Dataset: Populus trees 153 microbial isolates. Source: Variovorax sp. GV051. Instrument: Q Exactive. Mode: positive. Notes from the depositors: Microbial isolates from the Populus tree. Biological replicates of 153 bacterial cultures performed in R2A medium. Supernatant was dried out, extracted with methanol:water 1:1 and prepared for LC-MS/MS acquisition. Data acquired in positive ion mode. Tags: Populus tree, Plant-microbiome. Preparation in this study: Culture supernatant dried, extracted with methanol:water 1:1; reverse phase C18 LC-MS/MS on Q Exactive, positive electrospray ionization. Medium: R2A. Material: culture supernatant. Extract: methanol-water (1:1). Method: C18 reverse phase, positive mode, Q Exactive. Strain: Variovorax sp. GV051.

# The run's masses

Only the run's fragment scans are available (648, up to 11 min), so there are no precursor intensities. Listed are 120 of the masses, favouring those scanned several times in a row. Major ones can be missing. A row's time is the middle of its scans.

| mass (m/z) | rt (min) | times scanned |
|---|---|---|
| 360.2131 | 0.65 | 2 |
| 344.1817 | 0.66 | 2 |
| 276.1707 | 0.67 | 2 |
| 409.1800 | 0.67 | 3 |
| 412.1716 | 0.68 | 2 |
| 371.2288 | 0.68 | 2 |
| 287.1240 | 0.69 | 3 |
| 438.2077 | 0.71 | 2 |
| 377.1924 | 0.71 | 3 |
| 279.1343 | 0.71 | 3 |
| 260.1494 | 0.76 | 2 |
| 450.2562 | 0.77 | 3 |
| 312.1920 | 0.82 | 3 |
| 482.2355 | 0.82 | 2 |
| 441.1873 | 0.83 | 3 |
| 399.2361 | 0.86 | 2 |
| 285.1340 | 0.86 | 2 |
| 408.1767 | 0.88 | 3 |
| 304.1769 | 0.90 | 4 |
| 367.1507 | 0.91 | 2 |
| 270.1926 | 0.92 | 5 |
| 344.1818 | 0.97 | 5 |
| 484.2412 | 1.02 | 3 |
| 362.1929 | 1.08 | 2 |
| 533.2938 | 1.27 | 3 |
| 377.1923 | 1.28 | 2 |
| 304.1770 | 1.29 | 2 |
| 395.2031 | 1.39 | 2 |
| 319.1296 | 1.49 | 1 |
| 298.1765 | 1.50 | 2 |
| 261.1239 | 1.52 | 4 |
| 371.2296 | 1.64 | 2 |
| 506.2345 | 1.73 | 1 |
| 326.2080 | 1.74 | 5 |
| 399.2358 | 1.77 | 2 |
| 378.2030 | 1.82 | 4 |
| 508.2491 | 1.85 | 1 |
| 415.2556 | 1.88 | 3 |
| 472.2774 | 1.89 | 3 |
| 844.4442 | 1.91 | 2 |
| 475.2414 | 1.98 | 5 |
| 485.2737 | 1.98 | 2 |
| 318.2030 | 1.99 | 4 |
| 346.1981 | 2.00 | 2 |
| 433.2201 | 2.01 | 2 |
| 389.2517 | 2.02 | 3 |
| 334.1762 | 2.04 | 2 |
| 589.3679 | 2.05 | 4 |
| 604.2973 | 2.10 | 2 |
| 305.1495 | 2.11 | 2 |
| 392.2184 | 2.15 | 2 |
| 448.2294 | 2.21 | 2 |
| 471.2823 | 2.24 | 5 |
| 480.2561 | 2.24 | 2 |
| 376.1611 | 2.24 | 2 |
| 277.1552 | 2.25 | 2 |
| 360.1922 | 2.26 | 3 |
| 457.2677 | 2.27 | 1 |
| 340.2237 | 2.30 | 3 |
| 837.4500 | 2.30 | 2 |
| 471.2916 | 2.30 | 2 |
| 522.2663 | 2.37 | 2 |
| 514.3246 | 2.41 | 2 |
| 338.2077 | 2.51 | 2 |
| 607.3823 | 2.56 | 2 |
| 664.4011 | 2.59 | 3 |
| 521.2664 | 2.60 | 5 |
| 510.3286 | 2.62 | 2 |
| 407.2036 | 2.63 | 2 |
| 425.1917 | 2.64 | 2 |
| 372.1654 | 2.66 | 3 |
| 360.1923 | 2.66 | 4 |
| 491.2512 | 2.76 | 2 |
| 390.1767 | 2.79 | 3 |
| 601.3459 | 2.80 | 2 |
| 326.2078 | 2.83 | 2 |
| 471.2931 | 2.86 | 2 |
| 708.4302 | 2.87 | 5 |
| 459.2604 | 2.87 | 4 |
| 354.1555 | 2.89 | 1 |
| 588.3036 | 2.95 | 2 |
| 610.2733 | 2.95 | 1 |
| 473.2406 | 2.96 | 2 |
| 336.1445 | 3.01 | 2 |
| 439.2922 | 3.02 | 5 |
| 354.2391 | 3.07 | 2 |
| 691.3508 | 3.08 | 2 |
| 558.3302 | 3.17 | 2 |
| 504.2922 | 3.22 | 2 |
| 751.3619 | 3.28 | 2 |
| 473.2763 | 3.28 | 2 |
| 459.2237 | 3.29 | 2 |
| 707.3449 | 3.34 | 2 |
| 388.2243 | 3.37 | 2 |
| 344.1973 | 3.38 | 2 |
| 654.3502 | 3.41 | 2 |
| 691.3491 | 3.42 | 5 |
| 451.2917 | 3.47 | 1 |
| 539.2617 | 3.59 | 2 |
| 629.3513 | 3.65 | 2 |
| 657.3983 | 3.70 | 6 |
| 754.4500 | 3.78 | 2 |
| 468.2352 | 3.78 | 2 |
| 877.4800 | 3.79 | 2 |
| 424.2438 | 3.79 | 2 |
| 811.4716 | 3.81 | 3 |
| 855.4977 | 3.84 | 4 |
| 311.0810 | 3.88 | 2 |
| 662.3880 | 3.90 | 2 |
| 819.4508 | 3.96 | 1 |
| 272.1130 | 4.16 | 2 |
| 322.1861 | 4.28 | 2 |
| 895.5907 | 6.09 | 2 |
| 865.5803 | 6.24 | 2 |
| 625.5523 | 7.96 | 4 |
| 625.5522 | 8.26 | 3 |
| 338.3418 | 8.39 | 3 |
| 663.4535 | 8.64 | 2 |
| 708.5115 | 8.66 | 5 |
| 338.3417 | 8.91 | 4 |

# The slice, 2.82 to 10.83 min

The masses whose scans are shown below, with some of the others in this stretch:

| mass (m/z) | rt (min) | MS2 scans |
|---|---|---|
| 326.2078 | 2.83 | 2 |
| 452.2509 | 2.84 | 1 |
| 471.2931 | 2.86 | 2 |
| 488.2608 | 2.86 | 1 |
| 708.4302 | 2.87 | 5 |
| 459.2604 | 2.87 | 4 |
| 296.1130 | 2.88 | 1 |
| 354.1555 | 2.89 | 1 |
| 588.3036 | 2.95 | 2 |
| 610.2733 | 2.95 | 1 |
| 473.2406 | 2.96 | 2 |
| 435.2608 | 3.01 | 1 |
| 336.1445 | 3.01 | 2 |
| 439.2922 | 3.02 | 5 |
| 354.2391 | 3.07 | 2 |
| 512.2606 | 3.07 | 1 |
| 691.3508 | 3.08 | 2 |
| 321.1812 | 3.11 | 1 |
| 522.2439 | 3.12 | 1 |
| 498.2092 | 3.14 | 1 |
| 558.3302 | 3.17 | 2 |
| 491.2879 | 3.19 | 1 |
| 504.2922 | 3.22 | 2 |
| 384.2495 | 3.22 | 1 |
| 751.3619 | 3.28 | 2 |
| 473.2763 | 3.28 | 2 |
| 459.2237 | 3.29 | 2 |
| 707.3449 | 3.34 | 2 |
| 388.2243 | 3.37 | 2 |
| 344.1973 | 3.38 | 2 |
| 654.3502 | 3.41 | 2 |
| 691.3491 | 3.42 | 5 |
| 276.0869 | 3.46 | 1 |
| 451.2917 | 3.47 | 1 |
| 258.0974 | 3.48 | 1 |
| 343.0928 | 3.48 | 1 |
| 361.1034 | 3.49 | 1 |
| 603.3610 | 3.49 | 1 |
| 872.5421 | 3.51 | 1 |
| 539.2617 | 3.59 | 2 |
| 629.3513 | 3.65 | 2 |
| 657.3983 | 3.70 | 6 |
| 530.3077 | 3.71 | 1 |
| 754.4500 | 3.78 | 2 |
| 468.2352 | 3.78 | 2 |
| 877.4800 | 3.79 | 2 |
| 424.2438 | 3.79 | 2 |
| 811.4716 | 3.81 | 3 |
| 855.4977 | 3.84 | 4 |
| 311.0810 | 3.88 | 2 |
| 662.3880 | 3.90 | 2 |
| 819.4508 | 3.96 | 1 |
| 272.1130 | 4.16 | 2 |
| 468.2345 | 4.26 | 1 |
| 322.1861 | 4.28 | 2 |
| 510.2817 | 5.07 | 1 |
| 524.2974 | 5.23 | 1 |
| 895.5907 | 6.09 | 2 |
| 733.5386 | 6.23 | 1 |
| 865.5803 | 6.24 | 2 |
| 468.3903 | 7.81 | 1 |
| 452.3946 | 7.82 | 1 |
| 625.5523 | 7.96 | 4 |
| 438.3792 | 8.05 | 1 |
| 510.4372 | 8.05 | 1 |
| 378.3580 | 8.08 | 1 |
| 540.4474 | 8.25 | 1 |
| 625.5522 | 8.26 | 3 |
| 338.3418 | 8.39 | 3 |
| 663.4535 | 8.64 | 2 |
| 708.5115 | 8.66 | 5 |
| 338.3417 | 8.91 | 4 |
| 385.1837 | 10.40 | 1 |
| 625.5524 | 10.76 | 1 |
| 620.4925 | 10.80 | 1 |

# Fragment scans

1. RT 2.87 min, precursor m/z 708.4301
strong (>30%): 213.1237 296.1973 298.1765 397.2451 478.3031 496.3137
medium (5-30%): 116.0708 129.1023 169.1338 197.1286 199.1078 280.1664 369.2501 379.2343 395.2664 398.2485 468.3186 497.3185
Likely CC(C)C(NC(=O)C(NC(=O)C1CCCN1C(=O)C(N)C(C)O)C(C)C)C(=O)NC(C(=O)N1CCCC1C(=O)N1CCCC1C(=O)O)C(C)C or a close isomer (C34H57N7O9, [M+H]+).
Annotated peaks:
116.0708 C5H10NO2+
169.1338 C9H17N2O+
197.1286 C10H17N2O2+
199.1078 C9H15N2O3+
213.1237 C10H17N2O3+
280.1664 C14H22N3O3+
296.1973 C15H26N3O3+
298.1765 C14H24N3O4+
395.2664 C20H35N4O4+
496.3137 C24H42N5O6+

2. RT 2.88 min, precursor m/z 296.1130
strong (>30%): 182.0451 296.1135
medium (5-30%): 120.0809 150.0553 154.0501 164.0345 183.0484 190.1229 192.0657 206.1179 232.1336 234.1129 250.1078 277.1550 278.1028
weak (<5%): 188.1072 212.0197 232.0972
The ion is C14H18NO6+.
Annotated peaks:
150.0553 C8H8NO2+
154.0501 C7H8NO3+
164.0345 C8H6NO3+
182.0451 C8H8NO4+
188.1072 C12H14NO+
190.1229 C12H16NO+
192.0657 C10H10NO3+
206.1179 C12H16NO2+
212.0197 C8H6NO6+
232.0972 C13H14NO3+
234.1129 C13H16NO3+
250.1078 C13H16NO4+
278.1028 C14H16NO5+
296.1135 precursor

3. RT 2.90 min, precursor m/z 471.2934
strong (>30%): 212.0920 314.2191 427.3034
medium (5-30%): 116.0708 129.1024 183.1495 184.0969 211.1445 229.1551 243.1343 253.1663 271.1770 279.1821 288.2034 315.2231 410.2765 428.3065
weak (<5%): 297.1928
Losses from the precursor: CO2 to 427.3034. Low-mass fragments fit 116.0708 C5H10NO2+.

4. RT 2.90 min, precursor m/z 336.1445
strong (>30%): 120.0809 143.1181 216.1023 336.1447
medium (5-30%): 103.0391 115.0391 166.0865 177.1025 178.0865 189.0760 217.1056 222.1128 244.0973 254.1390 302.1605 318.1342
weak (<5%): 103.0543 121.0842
Ion formula probably C17H22NO6+. This scan alone may not settle the call.
Annotated peaks:
103.0391 C4H7O3+
103.0543 C8H7+
115.0391 C5H7O3+
166.0865 C9H12NO2+
178.0865 C10H12NO2+
189.0760 C8H13O5+
216.1023 C13H14NO2+
222.1128 C12H16NO3+
244.0973 C14H14NO3+
254.1390 C13H20NO4+
318.1342 C17H20NO5+
336.1447 precursor

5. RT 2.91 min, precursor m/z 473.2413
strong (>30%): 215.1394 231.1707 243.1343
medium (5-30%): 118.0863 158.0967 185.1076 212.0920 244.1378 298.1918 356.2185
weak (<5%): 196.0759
C24H33N4O6+; most likely C24H32N4O6 as [M+H]+. No structure assigned. This scan alone may not settle the call.
Annotated peaks:
118.0863 C5H12NO2+
158.0967 C11H12N+
185.1076 C12H13N2+
196.0759 C13H10NO+
212.0920 C10H14NO4+
215.1394 C10H19N2O3+
231.1707 C11H23N2O3+
243.1343 C11H19N2O4+
298.1918 C18H24N3O+

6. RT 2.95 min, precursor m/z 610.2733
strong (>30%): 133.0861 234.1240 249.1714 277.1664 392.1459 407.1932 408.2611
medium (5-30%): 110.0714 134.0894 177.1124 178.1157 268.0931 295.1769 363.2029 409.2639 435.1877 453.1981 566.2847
Losses from the precursor: C8H13NO5 to 407.1932. Low-mass fragments fit 133.0861 C6H13O3+, 110.0714 C5H8N3+. Commonly read as 133.0861 (polyethylene glycol unit), though other structures fit.

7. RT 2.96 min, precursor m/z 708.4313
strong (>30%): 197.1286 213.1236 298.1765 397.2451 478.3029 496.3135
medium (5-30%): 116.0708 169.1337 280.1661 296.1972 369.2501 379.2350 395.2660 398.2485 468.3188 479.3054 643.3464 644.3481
Likely CC(C)C(NC(=O)C(NC(=O)C1CCCN1C(=O)C(N)C(C)O)C(C)C)C(=O)NC(C(=O)N1CCCC1C(=O)N1CCCC1C(=O)O)C(C)C or a close isomer (C34H57N7O9, [M+H]+). Class: Polypeptides.
Annotated peaks:
116.0708 C5H10NO2+
169.1337 C9H17N2O+
197.1286 C10H17N2O2+
213.1236 C10H17N2O3+
280.1661 C14H22N3O3+
296.1972 C15H26N3O3+
298.1765 C14H24N3O4+
379.2350 C19H31N4O4+
395.2660 C20H35N4O4+
496.3135 C24H42N5O6+

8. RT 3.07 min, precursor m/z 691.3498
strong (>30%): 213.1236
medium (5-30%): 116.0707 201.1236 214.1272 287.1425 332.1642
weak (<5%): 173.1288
Ion formula probably C33H51N6O8S+.
Annotated peaks:
116.0707 C5H10NO2+
173.1288 C8H17N2O2+
201.1236 C9H17N2O3+
213.1236 C10H17N2O3+

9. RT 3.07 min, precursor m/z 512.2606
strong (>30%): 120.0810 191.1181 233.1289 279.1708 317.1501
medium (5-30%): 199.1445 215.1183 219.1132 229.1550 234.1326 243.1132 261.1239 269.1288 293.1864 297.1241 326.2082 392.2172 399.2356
C24H38N3O9+; most likely C24H37N3O9 as [M+H]+. No structure assigned.
Annotated peaks:
191.1181 C11H15N2O+
199.1445 C10H19N2O2+
215.1183 C13H15N2O+
219.1132 C12H15N2O2+
229.1550 C11H21N2O3+
233.1289 C13H17N2O2+
243.1132 C14H15N2O2+
261.1239 C14H17N2O3+
269.1288 C16H17N2O2+
279.1708 C15H23N2O3+
293.1864 C16H25N2O3+
317.1501 C17H21N2O4+
326.2082 C16H28N3O4+
392.2172 C20H30N3O5+

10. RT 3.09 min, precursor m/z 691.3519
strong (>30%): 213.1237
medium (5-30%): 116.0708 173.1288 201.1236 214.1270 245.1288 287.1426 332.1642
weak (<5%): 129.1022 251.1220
Ion formula probably C33H51N6O8S+. Class: Polypeptides.
Annotated peaks:
116.0708 C5H10NO2+
173.1288 C8H17N2O2+
201.1236 C9H17N2O3+
213.1237 C10H17N2O3+
245.1288 C14H17N2O2+
251.1220 C13H19N2OS+

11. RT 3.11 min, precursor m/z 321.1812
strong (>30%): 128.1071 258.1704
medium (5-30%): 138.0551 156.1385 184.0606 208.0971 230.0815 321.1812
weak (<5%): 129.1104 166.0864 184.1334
C17H25N2O4+; most likely C17H24N2O4 as [M+H]+. No structure assigned.
Annotated peaks:
128.1071 C7H14NO+
138.0551 C7H8NO2+
156.1385 C9H18NO+
166.0864 C9H12NO2+
184.0606 C8H10NO4+
184.1334 C10H18NO2+
208.0971 C11H14NO3+
321.1812 precursor

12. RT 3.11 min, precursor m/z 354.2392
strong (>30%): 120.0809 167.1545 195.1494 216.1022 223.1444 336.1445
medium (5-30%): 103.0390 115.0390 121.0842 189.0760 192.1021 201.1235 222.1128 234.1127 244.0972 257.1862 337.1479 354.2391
C18H32N3O4+; most likely C18H31N3O4 as [M+H]+. No structure assigned.
Annotated peaks:
103.0390 C4H7O3+
115.0390 C5H7O3+
167.1545 C10H19N2+
192.1021 C11H14NO2+
195.1494 C11H19N2O+
201.1235 C9H17N2O3+
222.1128 C12H16NO3+
223.1444 C12H19N2O2+
257.1862 C13H25N2O3+
354.2391 precursor

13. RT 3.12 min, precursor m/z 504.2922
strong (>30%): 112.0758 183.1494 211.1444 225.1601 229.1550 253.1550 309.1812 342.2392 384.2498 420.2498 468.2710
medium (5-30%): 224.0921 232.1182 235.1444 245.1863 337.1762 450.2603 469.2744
C23H42N3O9+; most likely C23H41N3O9 as [M+H]+. No structure assigned.
Annotated peaks:
112.0758 C6H10NO+
183.1494 C10H19N2O+
211.1444 C11H19N2O2+
224.0921 C11H14NO4+
225.1601 C12H21N2O2+
229.1550 C11H21N2O3+
232.1182 C10H18NO5+
235.1444 C13H19N2O2+
245.1863 C12H25N2O3+
253.1550 C13H21N2O3+
309.1812 C16H25N2O4+
342.2392 C17H32N3O4+
384.2498 C19H34N3O5+
420.2498 C22H34N3O5+
450.2603 C23H36N3O6+
468.2710 C23H38N3O7+

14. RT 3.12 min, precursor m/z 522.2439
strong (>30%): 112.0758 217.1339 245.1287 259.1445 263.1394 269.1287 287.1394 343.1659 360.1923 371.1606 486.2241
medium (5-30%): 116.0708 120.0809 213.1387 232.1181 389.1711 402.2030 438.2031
C25H36N3O9+; most likely C25H35N3O9 as [M+H]+. No structure assigned.
Annotated peaks:
112.0758 C6H10NO+
116.0708 C5H10NO2+
213.1387 C14H17N2+
217.1339 C13H17N2O+
232.1181 C10H18NO5+
245.1287 C14H17N2O2+
259.1445 C15H19N2O2+
263.1394 C14H19N2O3+
269.1287 C16H17N2O2+
287.1394 C16H19N2O3+
343.1659 C19H23N2O4+
360.1923 C19H26N3O4+
371.1606 C20H23N2O5+
389.1711 C20H25N2O6+
402.2030 C21H28N3O5+
438.2031 C24H28N3O5+
486.2241 C25H32N3O7+
Candidates for C25H35N3O9 [M+H]+, with the chance of each:
O=C(CN1CCCC1C(=O)NC(Cc1ccccc1)C(=O)N1CCCC1C(=O)O)C(O)C(O)C(O)CO (in silico), p=0.16
none of these, p=0.84

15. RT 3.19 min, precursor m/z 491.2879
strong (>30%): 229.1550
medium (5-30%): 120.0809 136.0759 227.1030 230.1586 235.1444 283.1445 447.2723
C25H39N4O6+; most likely C25H38N4O6 as [M+H]+. No structure assigned. Class: Carboxylic acids and derivatives.
Annotated peaks:
136.0759 C8H10NO+
227.1030 C10H15N2O4+
229.1550 C11H21N2O3+
235.1444 C13H19N2O2+
283.1445 C17H19N2O2+
Candidates for C25H38N4O6 [M+H]+, with the chance of each:
tyrosyl-l-valyl-l-prolyl-l-leucine, CC(C)CC(NC(=O)C1CCCN1C(=O)C(NC(=O)C(N)Cc1ccc(O)cc1)C(C)C)C(=O)O, p=0.46
CCC(C)C(NC(=O)C1CCCN1C(=O)C(NC(=O)C(N)Cc1ccc(O)cc1)C(C)C)C(=O)O (in silico), p=0.09
none of these, p=0.45

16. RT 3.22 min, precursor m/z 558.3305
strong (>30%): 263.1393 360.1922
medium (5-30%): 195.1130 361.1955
Likely CC(C)C(N)C(=O)NC(C(=O)N1CCCC1C(=O)N1CCCC1C(=O)NC(Cc1ccccc1)C(=O)O)C(C)C or a close isomer (C29H43N5O6, [M+H]+). Class: Polypeptides.
Annotated peaks:
195.1130 C10H15N2O2+
263.1393 C14H19N2O3+
360.1922 C19H26N3O4+

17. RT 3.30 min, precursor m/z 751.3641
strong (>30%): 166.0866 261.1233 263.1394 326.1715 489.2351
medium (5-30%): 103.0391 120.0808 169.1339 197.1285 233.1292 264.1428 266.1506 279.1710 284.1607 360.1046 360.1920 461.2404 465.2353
Tentatively CC(C)C(NC(=O)C1CCCN1C(=O)C(N)Cc1ccc(O)cc1)C(=O)NC(CCC(=O)O)C(=O)N1CCCC1C(=O)NC(Cc1ccccc1)C(=O)O or a related isomer (C38H50N6O10, [M+H]+). Class: Carboxylic acids and derivatives.
Annotated peaks:
103.0391 C4H7O3+
166.0866 C9H12NO2+
169.1339 C9H17N2O+
197.1285 C10H17N2O2+
233.1292 C13H17N2O2+
261.1233 C14H17N2O3+
263.1394 C14H19N2O3+
266.1506 C13H20N3O3+
279.1710 C15H23N2O3+
284.1607 C13H22N3O4+
326.1715 C15H24N3O5+
360.1046 C13H18N3O9+
360.1920 C19H26N3O4+
465.2353 C22H33N4O7+
489.2351 C24H33N4O7+
Candidates for C38H50N6O10 [M+H]+, with the chance of each:
CC(C)C(NC(=O)C1CCCN1C(=O)C(N)Cc1ccc(O)cc1)C(=O)NC(CCC(=O)O)C(=O)N1CCCC1C(=O)NC(Cc1ccccc1)C(=O)O, p=0.22
CC(C)C(NC(=O)C(N)Cc1ccc(O)cc1)C(=O)N1CCCC1C(=O)NC(CCC(=O)O)C(=O)N1CCCC1C(=O)NC(Cc1ccccc1)C(=O)O, p=0.05
none of these, p=0.73

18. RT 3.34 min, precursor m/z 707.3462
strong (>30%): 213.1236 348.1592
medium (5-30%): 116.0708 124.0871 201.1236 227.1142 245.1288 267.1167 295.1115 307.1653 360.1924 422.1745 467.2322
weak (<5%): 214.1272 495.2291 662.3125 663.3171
C33H51N6O9S+; most likely C33H50N6O9S as [M+H]+. No structure assigned. Class: Polypeptides.
Annotated peaks:
116.0708 C5H10NO2+
124.0871 C6H10N3+
201.1236 C9H17N2O3+
213.1236 C10H17N2O3+
227.1142 C9H15N4O3+
245.1288 C14H17N2O2+
307.1653 C16H23N2O4+
422.1745 C20H28N3O5S+
663.3171 C31H47N6O8S+
Candidates for C33H50N6O9S [M+H]+, with the chance of each:
CC(C)C(NC(=O)C(N)C(C)O)C(=O)NC(CCS(C)=O)C(=O)NC(Cc1ccccc1)C(=O)N1CCCC1C(=O)N1CCCC1C(=O)O (in silico), p=0.11
none of these, p=0.89

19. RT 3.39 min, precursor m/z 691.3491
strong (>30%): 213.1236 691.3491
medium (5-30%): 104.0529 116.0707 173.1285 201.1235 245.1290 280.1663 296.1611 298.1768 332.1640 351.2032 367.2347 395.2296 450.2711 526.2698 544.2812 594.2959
Ion formula probably C33H51N6O8S+.
Annotated peaks:
104.0529 C4H10NS+
116.0707 C5H10NO2+
173.1285 C8H17N2O2+
201.1235 C9H17N2O3+
213.1236 C10H17N2O3+
245.1290 C14H17N2O2+
280.1663 C14H22N3O3+
296.1611 C14H22N3O4+
298.1768 C14H24N3O4+
351.2032 C17H27N4O4+
367.2347 C18H31N4O4+
395.2296 C19H31N4O5+
450.2711 C22H36N5O5+
594.2959 C28H44N5O7S+
691.3491 precursor

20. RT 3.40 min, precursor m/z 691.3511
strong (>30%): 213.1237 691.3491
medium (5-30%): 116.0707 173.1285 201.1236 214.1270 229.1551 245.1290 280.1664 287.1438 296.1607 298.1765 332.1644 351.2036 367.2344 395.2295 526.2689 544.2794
Ion formula probably C33H51N6O8S+.
Annotated peaks:
116.0707 C5H10NO2+
173.1285 C8H17N2O2+
201.1236 C9H17N2O3+
213.1237 C10H17N2O3+
229.1551 C11H21N2O3+
245.1290 C14H17N2O2+
280.1664 C14H22N3O3+
296.1607 C14H22N3O4+
298.1765 C14H24N3O4+
351.2036 C17H27N4O4+
395.2295 C19H31N4O5+
691.3491 precursor

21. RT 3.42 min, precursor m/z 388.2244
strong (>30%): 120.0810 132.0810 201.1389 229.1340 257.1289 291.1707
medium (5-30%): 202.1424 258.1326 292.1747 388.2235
C21H30N3O4+; most likely C21H29N3O4 as [M+H]+. No structure assigned. Class: Carboxylic acids and derivatives.
Annotated peaks:
132.0810 C9H10N+
201.1389 C13H17N2+
229.1340 C14H17N2O+
257.1289 C15H17N2O2+
291.1707 C16H23N2O3+
388.2235 precursor

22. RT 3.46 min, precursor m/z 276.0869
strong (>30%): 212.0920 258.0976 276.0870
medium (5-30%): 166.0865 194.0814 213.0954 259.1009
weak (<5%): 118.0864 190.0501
The ion is C14H14NO5+. This ion alone may not settle the call.

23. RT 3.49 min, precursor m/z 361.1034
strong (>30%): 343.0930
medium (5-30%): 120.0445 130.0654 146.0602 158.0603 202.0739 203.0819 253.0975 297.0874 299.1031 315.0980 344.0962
C17H17N2O7+; most likely C17H16N2O7 as [M+H]+. No structure assigned.
Annotated peaks:
120.0445 C7H6NO+
130.0654 C9H8N+
146.0602 C9H8NO+
158.0603 C10H8NO+
202.0739 C11H10N2O2+•
203.0819 C11H11N2O2+
253.0975 C15H13N2O2+
297.0874 C16H13N2O4+
299.1031 C16H15N2O4+
315.0980 C16H15N2O5+
343.0930 C17H15N2O6+

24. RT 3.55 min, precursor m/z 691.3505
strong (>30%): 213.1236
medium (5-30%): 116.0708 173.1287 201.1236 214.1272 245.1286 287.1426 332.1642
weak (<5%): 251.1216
Ion formula probably C33H51N6O8S+. Class: Polypeptides.
Annotated peaks:
116.0708 C5H10NO2+
173.1287 C8H17N2O2+
201.1236 C9H17N2O3+
213.1236 C10H17N2O3+
245.1286 C14H17N2O2+
251.1216 C13H19N2OS+

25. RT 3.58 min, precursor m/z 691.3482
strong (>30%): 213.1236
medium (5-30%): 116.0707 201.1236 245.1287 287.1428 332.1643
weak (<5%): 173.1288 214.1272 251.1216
Ion formula probably C33H51N6O8S+. Class: Polypeptides.
Annotated peaks:
116.0707 C5H10NO2+
173.1288 C8H17N2O2+
201.1236 C9H17N2O3+
213.1236 C10H17N2O3+
245.1287 C14H17N2O2+
251.1216 C13H19N2OS+

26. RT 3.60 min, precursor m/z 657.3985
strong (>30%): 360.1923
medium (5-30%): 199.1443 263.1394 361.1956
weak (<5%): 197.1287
Likely CC(C)C(N)C(=O)NC(C(=O)NC(C(=O)N1CCCC1C(=O)N1CCCC1C(=O)NC(Cc1ccccc1)C(=O)O)C(C)C)C(C)C or a close isomer (C34H52N6O7, [M+H]+). Class: Polypeptides.
Annotated peaks:
197.1287 C10H17N2O2+
199.1443 C10H19N2O2+
263.1394 C14H19N2O3+
360.1923 C19H26N3O4+

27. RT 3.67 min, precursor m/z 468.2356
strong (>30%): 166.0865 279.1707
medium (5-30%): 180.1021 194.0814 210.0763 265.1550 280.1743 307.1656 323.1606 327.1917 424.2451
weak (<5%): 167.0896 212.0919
Ion formula probably C22H34N3O8+. This scan alone may not settle the call.
Annotated peaks:
166.0865 C9H12NO2+
180.1021 C10H14NO2+
194.0814 C10H12NO3+
210.0763 C10H12NO4+
212.0919 C10H14NO4+
265.1550 C14H21N2O3+
279.1707 C15H23N2O3+
307.1656 C16H23N2O4+
323.1606 C16H23N2O5+
327.1917 C16H27N2O5+
424.2451 C21H34N3O6+

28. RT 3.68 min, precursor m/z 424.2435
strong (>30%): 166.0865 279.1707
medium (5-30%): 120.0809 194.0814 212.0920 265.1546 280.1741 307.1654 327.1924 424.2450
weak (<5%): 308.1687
The ion is C21H34N3O6+.
Annotated peaks:
166.0865 C9H12NO2+
194.0814 C10H12NO3+
212.0920 C10H14NO4+
265.1546 C14H21N2O3+
279.1707 C15H23N2O3+
307.1654 C16H23N2O4+
327.1924 C16H27N2O5+
424.2450 precursor

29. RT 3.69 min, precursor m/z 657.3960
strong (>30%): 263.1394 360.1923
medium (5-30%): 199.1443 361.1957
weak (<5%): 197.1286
Likely CC(C)C(N)C(=O)NC(C(=O)NC(C(=O)N1CCCC1C(=O)N1CCCC1C(=O)NC(Cc1ccccc1)C(=O)O)C(C)C)C(C)C or a close isomer (C34H52N6O7, [M+H]+). Class: Polypeptides.
Annotated peaks:
197.1286 C10H17N2O2+
199.1443 C10H19N2O2+
263.1394 C14H19N2O3+
360.1923 C19H26N3O4+

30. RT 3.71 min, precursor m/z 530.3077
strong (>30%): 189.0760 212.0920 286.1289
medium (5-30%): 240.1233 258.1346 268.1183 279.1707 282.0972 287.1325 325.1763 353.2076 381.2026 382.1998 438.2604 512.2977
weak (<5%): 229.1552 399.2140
C25H44N3O9+; most likely C25H43N3O9 as [M+H]+. No structure assigned. Class: Carboxylic acids and derivatives.
Annotated peaks:
189.0760 C8H13O5+
212.0920 C10H14NO4+
229.1552 C11H21N2O3+
240.1233 C12H18NO4+
258.1346 C12H20NO5+
268.1183 C13H18NO5+
279.1707 C15H23N2O3+
282.0972 C13H16NO6+
286.1289 C13H20NO6+
325.1763 C16H25N2O5+
353.2076 C18H29N2O5+
381.2026 C19H29N2O6+
399.2140 C19H31N2O7+
438.2604 C22H36N3O6+
512.2977 C25H42N3O8+

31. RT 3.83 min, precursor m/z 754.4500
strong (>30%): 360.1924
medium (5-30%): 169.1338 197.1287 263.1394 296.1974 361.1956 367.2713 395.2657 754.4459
The ion is C39H60N7O8+. Class: Polypeptides.
Annotated peaks:
169.1338 C9H17N2O+
197.1287 C10H17N2O2+
263.1394 C14H19N2O3+
296.1974 C15H26N3O3+
367.2713 C19H35N4O3+
754.4459 precursor

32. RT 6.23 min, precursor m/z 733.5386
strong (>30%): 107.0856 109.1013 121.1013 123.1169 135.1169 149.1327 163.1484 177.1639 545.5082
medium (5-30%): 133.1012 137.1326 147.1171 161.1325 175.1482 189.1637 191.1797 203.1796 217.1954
Candidate ion formulas, none certain: C40H78O9P+, score 0.68; C47H73O6+, score 0.09. If right, neutral C40H77O9P, [M+H]+. Under C40H78O9P+: assigned product ions: 545.5082 C33H70O3P+, 217.1954 C16H25+, 203.1796 C15H23+, 191.1797 C14H23+, 189.1637 C14H21+, 177.1639 C13H21+, 175.1482 C13H19+, 163.1484 C12H19+, 161.1325 C12H17+, 149.1327 C11H17+, 147.1171 C11H15+, 137.1326 C10H17+, 135.1169 C10H15+, 133.1012 C10H13+, 123.1169 C9H15+, 121.1013 C9H13+, 109.1013 C8H13+, 107.0856 C8H11+.

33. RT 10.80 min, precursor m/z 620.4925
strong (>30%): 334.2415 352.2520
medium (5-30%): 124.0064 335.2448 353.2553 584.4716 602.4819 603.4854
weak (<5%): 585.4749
C34H70NO6S+; most likely C34H69NO6S as [M+H]+. No structure assigned. Class: Fatty Acyls.
Annotated peaks:
124.0064 C2H6NO3S+
334.2415 C17H36NO3S+
352.2520 C17H38NO4S+
584.4716 C34H66NO4S+
602.4819 C34H68NO5S+
Candidates for C34H69NO6S [M+H]+, with the chance of each:
Sulfobacin A, CC(C)CCCCCCCCCCCC(O)CC(=O)NC(CS(=O)(=O)O)C(O)CCCCCCCCCCCC(C)C, p=0.30
CCCCCCCCCCCCCCCC(O)C(=O)NC(CS(=O)(=O)O)C(O)CCCCCCCCCCCCCC, p=0.08
none of these, p=0.62

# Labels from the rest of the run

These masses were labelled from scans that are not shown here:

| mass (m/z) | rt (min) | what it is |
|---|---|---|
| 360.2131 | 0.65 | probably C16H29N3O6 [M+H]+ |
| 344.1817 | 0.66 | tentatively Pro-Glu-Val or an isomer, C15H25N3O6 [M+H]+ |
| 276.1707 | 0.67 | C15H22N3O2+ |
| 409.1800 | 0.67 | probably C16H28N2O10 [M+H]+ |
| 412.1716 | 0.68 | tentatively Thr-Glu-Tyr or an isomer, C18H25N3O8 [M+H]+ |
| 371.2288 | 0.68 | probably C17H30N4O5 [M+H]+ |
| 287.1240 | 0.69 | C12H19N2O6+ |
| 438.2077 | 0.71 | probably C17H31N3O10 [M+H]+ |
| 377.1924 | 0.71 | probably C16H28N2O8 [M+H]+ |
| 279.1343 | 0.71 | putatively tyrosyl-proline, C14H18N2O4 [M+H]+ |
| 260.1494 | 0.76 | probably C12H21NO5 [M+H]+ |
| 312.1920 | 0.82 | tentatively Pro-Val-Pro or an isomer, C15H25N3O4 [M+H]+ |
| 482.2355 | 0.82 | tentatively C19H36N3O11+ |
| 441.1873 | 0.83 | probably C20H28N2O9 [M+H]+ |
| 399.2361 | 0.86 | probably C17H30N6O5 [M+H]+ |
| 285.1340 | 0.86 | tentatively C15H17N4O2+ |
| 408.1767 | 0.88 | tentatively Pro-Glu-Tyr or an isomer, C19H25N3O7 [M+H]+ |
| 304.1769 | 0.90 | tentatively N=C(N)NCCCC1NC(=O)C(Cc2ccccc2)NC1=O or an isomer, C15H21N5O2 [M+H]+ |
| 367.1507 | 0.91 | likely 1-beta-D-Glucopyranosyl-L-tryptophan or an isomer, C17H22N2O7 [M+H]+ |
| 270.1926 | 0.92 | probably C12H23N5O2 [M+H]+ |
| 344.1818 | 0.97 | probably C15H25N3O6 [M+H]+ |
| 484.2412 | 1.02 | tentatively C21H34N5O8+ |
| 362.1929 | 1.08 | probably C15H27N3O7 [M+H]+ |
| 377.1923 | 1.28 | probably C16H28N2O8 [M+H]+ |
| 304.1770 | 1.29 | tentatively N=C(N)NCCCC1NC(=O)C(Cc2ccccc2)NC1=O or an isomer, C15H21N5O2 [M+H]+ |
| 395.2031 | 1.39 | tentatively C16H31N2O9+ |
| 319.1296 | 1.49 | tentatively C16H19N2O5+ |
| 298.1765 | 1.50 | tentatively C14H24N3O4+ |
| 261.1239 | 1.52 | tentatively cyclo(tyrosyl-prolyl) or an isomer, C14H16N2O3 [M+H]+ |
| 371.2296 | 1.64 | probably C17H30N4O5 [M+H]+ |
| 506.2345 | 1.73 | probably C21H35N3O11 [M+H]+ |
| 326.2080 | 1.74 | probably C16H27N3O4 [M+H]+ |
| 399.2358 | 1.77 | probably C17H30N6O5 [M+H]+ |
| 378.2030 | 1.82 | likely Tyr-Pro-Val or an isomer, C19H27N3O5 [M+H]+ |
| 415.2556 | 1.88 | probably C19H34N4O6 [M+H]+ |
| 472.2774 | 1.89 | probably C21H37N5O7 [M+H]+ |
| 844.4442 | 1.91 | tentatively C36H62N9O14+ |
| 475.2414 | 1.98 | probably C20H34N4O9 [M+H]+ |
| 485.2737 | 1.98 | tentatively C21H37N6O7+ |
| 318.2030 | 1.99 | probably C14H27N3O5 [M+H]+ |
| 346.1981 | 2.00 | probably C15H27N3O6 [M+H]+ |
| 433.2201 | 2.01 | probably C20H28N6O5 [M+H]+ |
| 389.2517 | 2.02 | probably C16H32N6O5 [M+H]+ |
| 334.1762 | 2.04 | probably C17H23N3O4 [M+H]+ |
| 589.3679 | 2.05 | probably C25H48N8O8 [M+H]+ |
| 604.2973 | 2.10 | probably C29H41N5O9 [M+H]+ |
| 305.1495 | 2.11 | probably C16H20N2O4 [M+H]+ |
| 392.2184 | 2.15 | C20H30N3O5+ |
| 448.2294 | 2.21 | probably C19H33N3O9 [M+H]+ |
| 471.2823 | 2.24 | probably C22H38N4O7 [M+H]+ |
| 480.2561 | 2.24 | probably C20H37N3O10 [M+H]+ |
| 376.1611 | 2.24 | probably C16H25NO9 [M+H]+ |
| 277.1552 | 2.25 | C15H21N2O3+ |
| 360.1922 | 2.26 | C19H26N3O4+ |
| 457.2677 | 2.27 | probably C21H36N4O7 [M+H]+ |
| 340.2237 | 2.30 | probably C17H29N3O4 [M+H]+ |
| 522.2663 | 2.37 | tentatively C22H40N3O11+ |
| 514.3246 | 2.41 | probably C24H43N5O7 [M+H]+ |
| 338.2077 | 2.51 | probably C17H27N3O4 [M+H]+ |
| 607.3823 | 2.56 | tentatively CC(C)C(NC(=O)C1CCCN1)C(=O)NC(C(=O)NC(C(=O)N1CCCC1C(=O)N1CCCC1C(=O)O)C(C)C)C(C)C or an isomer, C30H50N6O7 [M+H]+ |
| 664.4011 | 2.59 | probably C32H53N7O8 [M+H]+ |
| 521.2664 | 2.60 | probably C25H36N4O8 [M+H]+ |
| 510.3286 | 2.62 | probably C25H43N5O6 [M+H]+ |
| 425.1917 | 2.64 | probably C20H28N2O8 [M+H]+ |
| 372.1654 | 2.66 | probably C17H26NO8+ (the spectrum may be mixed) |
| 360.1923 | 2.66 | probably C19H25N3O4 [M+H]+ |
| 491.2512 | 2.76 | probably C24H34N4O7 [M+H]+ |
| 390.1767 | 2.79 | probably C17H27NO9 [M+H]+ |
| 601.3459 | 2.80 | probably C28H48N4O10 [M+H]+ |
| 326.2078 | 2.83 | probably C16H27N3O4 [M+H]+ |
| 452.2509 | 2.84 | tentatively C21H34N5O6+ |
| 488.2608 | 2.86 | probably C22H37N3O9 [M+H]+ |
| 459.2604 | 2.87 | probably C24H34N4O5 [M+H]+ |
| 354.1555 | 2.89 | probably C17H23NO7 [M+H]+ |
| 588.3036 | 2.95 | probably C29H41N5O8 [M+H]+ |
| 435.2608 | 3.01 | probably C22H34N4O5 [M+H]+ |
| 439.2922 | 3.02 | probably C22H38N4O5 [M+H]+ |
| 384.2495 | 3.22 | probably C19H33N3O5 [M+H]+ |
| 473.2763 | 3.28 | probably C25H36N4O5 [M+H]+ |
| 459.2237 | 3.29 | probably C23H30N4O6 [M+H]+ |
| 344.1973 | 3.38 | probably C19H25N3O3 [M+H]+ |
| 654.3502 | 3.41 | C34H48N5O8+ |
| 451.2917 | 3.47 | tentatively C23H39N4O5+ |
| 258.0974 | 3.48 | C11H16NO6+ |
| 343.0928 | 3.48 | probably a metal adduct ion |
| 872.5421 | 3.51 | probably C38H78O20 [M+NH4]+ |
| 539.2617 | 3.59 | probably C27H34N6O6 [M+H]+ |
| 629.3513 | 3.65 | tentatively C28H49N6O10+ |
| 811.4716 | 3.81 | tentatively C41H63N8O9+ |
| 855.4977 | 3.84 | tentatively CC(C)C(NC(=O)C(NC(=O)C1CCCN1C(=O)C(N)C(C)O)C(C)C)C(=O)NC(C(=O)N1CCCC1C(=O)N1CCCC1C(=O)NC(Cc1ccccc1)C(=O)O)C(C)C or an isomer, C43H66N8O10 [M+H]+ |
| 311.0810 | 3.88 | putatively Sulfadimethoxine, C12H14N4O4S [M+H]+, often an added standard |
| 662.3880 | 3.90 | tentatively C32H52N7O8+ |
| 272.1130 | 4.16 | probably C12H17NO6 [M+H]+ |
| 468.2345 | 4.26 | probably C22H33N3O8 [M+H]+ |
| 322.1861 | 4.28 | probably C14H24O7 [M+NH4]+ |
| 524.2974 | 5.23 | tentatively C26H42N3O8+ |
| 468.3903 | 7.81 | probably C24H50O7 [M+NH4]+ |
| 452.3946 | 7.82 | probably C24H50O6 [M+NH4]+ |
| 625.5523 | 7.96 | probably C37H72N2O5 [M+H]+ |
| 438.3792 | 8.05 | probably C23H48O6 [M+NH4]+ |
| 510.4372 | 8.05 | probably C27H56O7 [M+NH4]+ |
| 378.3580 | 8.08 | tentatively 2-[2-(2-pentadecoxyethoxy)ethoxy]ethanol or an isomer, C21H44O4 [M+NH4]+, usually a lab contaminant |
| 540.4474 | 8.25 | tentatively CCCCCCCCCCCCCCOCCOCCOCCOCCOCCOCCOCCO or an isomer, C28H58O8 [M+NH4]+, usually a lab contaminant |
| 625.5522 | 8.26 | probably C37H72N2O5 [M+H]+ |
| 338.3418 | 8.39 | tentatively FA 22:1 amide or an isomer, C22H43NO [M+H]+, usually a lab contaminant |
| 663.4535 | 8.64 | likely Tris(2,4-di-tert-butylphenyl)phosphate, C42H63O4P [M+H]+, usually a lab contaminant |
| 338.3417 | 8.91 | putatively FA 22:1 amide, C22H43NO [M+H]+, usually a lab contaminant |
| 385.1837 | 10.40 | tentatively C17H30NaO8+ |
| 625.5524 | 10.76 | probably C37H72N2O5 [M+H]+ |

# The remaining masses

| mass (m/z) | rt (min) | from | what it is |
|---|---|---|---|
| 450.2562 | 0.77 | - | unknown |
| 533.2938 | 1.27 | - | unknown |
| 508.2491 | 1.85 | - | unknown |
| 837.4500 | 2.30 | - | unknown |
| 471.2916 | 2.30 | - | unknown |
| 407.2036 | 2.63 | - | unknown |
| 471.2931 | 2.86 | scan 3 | unknown |
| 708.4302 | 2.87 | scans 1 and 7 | likely CC(C)C(NC(=O)C(NC(=O)C1CCCN1C(=O)C(N)C(C)O)C(C)C)C(=O)NC(C(=O)N1CCCC1C(=O)N1CCCC1C(=O)O)C(C)C or an isomer, C34H57N7O9 [M+H]+ |
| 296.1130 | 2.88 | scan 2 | C14H18NO6+ |
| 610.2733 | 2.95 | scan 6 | unknown |
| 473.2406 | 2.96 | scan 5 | probably C24H32N4O6 [M+H]+ |
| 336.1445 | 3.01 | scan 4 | tentatively C17H22NO6+ |
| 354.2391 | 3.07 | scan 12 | probably C18H31N3O4 [M+H]+ |
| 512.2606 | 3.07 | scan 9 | probably C24H37N3O9 [M+H]+ |
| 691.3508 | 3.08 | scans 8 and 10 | tentatively C33H51N6O8S+ |
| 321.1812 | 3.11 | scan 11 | probably C17H24N2O4 [M+H]+ |
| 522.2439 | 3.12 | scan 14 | probably C25H35N3O9 [M+H]+ |
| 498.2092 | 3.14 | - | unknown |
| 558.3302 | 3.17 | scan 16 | likely CC(C)C(N)C(=O)NC(C(=O)N1CCCC1C(=O)N1CCCC1C(=O)NC(Cc1ccccc1)C(=O)O)C(C)C or an isomer, C29H43N5O6 [M+H]+ |
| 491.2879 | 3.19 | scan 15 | probably C25H38N4O6 [M+H]+ |
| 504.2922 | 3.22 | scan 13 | probably C23H41N3O9 [M+H]+ |
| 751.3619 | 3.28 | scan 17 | tentatively CC(C)C(NC(=O)C1CCCN1C(=O)C(N)Cc1ccc(O)cc1)C(=O)NC(CCC(=O)O)C(=O)N1CCCC1C(=O)NC(Cc1ccccc1)C(=O)O or an isomer, C38H50N6O10 [M+H]+ |
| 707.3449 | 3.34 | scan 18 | probably C33H50N6O9S [M+H]+ |
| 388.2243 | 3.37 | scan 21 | probably C21H29N3O4 [M+H]+ |
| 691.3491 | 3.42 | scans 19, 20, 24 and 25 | tentatively C33H51N6O8S+ |
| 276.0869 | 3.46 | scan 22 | probably C14H14NO5+ |
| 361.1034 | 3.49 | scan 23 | probably C17H16N2O7 [M+H]+ |
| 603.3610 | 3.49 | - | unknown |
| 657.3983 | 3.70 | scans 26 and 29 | likely CC(C)C(N)C(=O)NC(C(=O)NC(C(=O)N1CCCC1C(=O)N1CCCC1C(=O)NC(Cc1ccccc1)C(=O)O)C(C)C)C(C)C or an isomer, C34H52N6O7 [M+H]+ |
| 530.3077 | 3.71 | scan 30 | probably C25H43N3O9 [M+H]+ |
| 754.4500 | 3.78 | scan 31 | C39H60N7O8+ |
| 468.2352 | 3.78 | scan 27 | tentatively C22H34N3O8+ |
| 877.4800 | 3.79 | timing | probably [M+Na]+ of the molecule that gives 855.4977 (C43H66N8O10) |
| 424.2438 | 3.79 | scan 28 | C21H34N3O6+ |
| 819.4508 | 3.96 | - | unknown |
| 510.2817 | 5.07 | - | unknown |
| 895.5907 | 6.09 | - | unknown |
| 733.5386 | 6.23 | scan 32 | unknown |
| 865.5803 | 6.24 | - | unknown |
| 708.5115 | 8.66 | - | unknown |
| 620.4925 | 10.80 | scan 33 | probably C34H69NO6S [M+H]+ |

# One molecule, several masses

- At 3.84 min, 2 masses probably come from one molecule, tentatively CC(C)C(NC(=O)C(NC(=O)C1CCCN1C(=O)C(N)C(C)O)C(C)C)C(=O)NC(C(=O)N1CCCC1C(=O)N1CCCC1C(=O)NC(Cc1ccccc1)C(=O)O)C(C)C or an isomer (C43H66N8O10): 855.4977 [M+H]+ and 877.4800 [M+Na]+.